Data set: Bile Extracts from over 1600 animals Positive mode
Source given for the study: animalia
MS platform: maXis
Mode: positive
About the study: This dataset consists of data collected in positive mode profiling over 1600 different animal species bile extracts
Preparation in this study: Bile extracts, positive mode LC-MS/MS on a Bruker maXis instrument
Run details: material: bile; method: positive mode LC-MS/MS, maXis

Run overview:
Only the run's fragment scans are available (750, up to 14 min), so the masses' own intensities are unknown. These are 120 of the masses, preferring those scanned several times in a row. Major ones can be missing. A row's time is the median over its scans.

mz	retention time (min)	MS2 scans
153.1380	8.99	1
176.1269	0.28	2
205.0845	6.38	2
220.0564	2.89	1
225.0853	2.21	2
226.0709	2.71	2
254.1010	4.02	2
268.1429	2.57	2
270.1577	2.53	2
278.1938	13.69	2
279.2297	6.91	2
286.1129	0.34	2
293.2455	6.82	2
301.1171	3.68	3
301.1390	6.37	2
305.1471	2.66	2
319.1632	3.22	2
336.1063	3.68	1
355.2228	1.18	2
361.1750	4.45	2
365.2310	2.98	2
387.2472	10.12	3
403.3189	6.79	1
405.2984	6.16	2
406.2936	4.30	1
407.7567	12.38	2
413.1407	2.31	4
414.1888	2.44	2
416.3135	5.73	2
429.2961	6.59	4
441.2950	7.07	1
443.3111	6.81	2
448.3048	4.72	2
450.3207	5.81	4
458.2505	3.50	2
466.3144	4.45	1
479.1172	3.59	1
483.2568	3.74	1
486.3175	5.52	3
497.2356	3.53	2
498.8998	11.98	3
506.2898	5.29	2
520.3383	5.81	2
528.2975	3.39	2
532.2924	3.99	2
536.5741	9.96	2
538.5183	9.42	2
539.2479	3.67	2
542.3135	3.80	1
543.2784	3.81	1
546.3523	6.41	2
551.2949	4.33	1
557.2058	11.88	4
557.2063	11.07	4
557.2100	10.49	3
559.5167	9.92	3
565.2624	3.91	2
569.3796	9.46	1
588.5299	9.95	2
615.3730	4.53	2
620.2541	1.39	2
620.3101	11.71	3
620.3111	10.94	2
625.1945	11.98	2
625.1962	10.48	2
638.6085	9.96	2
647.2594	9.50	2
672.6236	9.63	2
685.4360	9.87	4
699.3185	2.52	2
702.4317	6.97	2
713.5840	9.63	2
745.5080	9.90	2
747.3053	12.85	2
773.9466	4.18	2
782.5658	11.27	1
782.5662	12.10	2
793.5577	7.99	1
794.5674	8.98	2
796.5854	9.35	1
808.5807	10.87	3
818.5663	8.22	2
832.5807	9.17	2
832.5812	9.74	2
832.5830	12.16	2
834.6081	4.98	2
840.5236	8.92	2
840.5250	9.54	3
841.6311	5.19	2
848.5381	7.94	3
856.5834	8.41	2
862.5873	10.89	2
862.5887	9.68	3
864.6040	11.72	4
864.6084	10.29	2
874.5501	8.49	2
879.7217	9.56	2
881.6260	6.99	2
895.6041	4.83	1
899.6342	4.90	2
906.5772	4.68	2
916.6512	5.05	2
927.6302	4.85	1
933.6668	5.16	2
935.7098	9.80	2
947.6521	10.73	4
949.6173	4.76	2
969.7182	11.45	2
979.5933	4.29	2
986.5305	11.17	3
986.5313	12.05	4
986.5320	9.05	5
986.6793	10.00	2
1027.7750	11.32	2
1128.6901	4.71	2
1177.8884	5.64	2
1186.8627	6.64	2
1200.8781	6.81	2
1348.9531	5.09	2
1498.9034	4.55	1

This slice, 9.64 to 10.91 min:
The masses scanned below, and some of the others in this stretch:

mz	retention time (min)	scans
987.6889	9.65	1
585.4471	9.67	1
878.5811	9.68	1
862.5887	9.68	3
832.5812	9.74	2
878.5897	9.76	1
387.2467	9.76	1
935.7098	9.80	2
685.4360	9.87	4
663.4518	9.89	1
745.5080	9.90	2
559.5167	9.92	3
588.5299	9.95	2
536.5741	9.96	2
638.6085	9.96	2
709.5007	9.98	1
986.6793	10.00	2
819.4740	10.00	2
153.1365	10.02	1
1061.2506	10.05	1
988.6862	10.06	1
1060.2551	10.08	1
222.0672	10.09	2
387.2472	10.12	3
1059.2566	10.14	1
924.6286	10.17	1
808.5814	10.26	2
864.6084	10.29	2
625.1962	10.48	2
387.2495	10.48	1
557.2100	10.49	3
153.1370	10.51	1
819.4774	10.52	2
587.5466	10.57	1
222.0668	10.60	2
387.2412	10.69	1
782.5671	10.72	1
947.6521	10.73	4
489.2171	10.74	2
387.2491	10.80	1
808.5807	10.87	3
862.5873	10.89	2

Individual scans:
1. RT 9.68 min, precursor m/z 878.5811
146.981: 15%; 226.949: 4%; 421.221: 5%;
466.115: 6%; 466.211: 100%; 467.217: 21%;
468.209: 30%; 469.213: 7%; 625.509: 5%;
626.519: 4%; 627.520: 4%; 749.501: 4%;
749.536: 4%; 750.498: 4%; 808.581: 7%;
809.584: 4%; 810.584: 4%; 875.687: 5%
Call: Ion formula probably C47H86NNaO10P+. Another ion of the same compound would help confirm this.
Fragment ions: 146.981 C2H5NaO4P+

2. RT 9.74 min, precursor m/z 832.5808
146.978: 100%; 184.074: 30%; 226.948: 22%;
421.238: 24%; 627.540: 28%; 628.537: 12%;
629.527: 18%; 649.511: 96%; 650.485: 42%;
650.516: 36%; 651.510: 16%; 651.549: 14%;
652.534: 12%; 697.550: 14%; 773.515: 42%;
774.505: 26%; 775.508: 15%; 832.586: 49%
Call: Ion formula probably C46H84NNaO8P+.

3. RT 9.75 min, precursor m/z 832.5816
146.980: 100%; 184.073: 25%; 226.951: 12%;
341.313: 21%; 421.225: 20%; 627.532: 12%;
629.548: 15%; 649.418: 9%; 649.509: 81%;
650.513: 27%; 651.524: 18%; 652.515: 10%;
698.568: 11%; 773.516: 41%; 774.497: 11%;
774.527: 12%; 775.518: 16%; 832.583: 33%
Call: Ion formula probably C46H84NNaO8P+.
Fragment ions: 832.583 C46H84NNaO8P+ (precursor); 775.518 C43H77NaO8P+; 774.497 C42H74NNaO8P+; 146.980 C2H5NaO4P+

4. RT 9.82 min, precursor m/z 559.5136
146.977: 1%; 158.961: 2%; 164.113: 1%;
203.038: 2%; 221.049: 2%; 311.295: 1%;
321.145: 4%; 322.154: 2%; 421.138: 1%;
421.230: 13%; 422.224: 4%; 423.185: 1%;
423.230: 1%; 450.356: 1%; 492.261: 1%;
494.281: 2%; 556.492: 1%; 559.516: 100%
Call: Likely inorganic or metal-containing ion. A better scan would help confirm this.

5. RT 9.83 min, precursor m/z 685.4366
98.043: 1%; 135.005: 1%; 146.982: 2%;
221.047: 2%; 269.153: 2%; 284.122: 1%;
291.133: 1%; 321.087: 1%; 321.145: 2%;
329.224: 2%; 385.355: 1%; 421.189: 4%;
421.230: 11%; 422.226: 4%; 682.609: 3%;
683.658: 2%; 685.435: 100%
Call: Ion formula probably C42H63NaO4P+. Another ion of the same compound would help confirm this.

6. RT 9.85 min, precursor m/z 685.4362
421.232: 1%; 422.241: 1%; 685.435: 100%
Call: Ion formula C42H63NaO4P+; adduct and structure open. Another ion of the same compound would help confirm this.

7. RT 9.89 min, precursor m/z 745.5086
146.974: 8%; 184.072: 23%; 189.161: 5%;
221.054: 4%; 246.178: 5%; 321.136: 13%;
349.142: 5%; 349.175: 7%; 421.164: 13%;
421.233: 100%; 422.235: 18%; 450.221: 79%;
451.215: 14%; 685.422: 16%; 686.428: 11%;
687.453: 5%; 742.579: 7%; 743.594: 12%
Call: Ion formula probably C39H74N2O9P+. A better scan would help confirm this.
Fragment ions: 687.453 C37H68O9P+; 451.215 C19H36N2O8P+; 450.221 C20H37NO8P+; 421.233 C20H38O7P+; 189.161 C14H21+; 184.072 C5H15NO4P+

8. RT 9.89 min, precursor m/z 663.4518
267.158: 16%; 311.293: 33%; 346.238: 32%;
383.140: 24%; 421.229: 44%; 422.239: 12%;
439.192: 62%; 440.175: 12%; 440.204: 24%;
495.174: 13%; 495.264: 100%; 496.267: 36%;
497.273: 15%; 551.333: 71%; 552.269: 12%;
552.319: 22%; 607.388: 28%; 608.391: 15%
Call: Likely formula C42H63O4P ([M+H]+, ion C42H64O4P+). A better scan would help confirm this.
Fragment ions: 607.388 C38H56O4P+; 495.264 C30H40O4P+; 383.140 C22H24O4P+
Candidates for C42H63O4P [M+H]+, with the chance of each: Tris(2,4-di-tert-butylphenyl)phosphate, CC(C)(C)c1ccc(OP(=O)(Oc2ccc(C(C)(C)C)cc2C(C)(C)C)Oc2ccc(C(C)(C)C)cc2C(C)(C)C)c(C(C)(C)C)c1, p=0.42; tris(2,6-ditert-butylphenyl) phosphate, CC(C)(C)c1cccc(C(C)(C)C)c1OP(=O)(Oc1c(C(C)(C)C)cccc1C(C)(C)C)Oc1c(C(C)(C)C)cccc1C(C)(C)C, p=0.05; not listed, p=0.53

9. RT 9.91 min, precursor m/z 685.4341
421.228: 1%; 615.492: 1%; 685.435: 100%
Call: Comes out with scan 8, and the two masses fit one molecule, C42H63O4P, as [M+H]+ there and [M+Na]+ here. That would make the ion C42H63NaO4P+.

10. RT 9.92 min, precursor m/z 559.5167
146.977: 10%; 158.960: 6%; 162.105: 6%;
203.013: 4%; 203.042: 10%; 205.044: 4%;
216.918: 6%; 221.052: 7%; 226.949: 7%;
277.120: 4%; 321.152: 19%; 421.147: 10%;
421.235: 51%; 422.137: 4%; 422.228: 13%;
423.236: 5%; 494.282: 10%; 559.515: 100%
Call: Likely inorganic or metal-containing ion. A better scan would help confirm this.

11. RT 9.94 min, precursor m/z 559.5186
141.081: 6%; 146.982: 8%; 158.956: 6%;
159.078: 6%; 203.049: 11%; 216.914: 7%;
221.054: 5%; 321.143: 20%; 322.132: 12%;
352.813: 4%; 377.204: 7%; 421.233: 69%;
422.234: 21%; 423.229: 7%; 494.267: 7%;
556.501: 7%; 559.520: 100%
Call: Likely inorganic or metal-containing ion. A better scan would help confirm this.

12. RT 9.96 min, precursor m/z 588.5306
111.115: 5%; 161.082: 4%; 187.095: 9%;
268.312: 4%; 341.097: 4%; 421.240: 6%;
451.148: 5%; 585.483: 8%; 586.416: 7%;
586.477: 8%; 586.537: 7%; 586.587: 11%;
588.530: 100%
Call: Ion formula C36H71NNaO3+; adduct and structure open. Another ion of the same compound would help confirm this.

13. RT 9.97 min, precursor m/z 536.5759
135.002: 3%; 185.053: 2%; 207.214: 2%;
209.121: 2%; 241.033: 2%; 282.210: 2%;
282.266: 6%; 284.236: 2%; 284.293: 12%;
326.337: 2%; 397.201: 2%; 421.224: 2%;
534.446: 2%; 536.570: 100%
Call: Ion formula probably C36H74NO+.

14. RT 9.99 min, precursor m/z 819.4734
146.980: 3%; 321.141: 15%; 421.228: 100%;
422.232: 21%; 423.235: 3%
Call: Ion formula C36H78NaO14P2+; adduct and structure open.
Fragment ions: 321.141 C12H27NaO6P+

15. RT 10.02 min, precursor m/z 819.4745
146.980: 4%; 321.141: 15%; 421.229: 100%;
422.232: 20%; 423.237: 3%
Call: Ion formula C36H78NaO14P2+; adduct and structure open.

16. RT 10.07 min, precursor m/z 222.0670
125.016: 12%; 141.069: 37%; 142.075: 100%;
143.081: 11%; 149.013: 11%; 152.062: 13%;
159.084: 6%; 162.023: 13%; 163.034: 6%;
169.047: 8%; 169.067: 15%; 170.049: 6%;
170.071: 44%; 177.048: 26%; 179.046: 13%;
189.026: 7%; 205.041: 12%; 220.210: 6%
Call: Precursor loses NH3 to 205.041. By mass alone: 141.069 C11H9+. Formula: undetermined. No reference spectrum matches.

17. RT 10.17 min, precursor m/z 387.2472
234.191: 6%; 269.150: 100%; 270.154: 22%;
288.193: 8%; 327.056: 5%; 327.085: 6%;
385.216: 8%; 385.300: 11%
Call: Candidate ion formulas, none certain: C19H35N2O6+, score 0.12. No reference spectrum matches.

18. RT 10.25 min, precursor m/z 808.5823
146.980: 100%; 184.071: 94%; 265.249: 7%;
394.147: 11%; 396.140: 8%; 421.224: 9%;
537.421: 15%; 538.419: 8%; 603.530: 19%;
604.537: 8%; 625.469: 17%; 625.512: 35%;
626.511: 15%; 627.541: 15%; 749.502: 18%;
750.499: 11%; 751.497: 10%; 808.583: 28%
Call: Ion formula probably C46H83NO8P+.
Fragment ions: 808.583 C46H83NO8P+ (precursor); 750.499 C42H73NO8P+; 749.502 C43H74O8P+; 603.530 C39H71O4+; 537.421 C29H62O6P+; 265.249 C18H33O+; 184.071 C5H15NO4P+

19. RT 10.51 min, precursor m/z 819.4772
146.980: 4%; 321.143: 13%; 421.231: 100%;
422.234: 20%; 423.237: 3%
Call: Ion formula C36H78NaO14P2+; adduct and structure open. Likely class: Organic phosphoric acids and derivatives.

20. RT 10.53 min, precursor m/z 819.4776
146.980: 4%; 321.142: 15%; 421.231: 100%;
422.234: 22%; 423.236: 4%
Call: Ion formula C36H78NaO14P2+; adduct and structure open.

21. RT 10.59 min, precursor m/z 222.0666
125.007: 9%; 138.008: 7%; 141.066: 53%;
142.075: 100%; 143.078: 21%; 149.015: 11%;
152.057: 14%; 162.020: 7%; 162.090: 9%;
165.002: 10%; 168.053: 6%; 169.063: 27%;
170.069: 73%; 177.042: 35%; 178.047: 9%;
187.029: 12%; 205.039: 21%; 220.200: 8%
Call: Ion formula probably C12H13ClNO+. A better scan would help confirm this. Much of the strong signal is not assigned to this ion.

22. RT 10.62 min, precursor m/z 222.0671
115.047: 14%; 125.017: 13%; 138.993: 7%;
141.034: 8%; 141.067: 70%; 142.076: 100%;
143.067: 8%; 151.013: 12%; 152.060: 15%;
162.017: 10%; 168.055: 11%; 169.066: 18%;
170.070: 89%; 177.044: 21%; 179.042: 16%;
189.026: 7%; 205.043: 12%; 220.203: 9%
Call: [M+H]+ of C12H12ClNO; best candidate, uncertain: Dehydronorketamine, NC1(c2ccccc2Cl)CCC=CC1=O. Likely class: Benzene and substituted derivatives. A better scan would help confirm this.
Fragment ions: 177.044 C11H10Cl+; 168.055 C9H11ClN+; 138.993 C7H4ClO+
Candidates for C12H12ClNO [M+H]+, with the chance of each: Dehydronorketamine, NC1(c2ccccc2Cl)CCC=CC1=O, p=0.69; not listed, p=0.31

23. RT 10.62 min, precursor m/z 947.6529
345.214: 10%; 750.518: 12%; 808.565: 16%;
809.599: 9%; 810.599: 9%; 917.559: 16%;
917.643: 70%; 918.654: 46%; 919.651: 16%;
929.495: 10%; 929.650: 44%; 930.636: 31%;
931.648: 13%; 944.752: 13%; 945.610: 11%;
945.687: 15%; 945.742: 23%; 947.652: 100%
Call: Precursor loses CO to 919.651, CH2O to 917.643. Formula: undetermined. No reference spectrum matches.

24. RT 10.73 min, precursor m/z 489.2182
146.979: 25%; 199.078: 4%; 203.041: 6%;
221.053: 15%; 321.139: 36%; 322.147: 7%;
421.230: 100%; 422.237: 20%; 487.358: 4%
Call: Candidate ion formulas, none certain: C23H34N2NaO8+, score 0.20. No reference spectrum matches.

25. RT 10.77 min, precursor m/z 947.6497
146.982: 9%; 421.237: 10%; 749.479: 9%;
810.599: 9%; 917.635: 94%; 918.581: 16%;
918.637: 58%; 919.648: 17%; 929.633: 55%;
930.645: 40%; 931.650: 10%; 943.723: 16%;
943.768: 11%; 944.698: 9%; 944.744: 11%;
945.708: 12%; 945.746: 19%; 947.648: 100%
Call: Precursor loses H2O to 929.633, CO to 919.648, CH2O to 917.635. Formula: undetermined. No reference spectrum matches.

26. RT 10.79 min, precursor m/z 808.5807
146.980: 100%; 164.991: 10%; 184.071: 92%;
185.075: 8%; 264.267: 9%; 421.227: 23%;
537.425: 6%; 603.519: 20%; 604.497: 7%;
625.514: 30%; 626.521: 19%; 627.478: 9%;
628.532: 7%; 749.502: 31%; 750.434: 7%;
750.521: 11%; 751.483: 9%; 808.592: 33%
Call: Ion formula probably C46H83NO8P+.
Fragment ions: 749.502 C43H74O8P+; 604.497 C34H71NO5P+; 264.267 C18H34N+; 184.071 C5H15NO4P+

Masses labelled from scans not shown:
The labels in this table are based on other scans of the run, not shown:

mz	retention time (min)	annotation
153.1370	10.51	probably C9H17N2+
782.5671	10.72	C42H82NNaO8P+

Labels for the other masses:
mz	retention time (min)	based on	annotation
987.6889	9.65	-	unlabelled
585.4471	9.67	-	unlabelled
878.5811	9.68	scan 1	tentatively C47H86NNaO10P+
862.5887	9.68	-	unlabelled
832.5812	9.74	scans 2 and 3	tentatively C46H84NNaO8P+
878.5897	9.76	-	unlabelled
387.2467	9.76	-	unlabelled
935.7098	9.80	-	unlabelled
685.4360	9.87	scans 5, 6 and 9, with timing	probably [M+Na]+ of the molecule that gives 663.4518 (C42H63O4P)
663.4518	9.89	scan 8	probably C42H63O4P [M+H]+
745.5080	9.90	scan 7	tentatively C39H74N2O9P+
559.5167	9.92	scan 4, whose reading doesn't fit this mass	unlabelled
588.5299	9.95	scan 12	probably C36H71NNaO3+
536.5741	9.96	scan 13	tentatively C36H74NO+
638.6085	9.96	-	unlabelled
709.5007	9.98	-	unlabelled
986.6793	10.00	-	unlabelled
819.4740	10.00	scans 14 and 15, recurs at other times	C36H78NaO14P2+ (perhaps background, or a peak's tail)
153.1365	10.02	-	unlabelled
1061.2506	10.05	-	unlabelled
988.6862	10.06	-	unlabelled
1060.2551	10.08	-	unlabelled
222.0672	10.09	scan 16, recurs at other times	unlabelled (perhaps background, or a peak's tail)
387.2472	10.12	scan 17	unlabelled
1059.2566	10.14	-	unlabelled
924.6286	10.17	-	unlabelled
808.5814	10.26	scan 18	tentatively C46H83NO8P+
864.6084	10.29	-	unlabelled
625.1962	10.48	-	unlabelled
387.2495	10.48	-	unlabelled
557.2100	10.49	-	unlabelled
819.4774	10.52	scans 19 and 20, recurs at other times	C36H78NaO14P2+ (perhaps background, or a peak's tail)
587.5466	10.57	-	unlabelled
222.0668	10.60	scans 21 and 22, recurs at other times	tentatively Dehydronorketamine, C12H12ClNO [M+H]+ (perhaps background, or a peak's tail)
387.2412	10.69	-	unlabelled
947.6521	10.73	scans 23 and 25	unlabelled
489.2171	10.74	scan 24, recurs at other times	unlabelled (perhaps background, or a peak's tail)
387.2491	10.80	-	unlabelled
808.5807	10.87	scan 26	tentatively C46H83NO8P+
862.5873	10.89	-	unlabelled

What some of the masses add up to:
- At 9.89 min, 2 masses probably come from one molecule, C42H63O4P: 663.4518 [M+H]+ and 685.4360 [M+Na]+.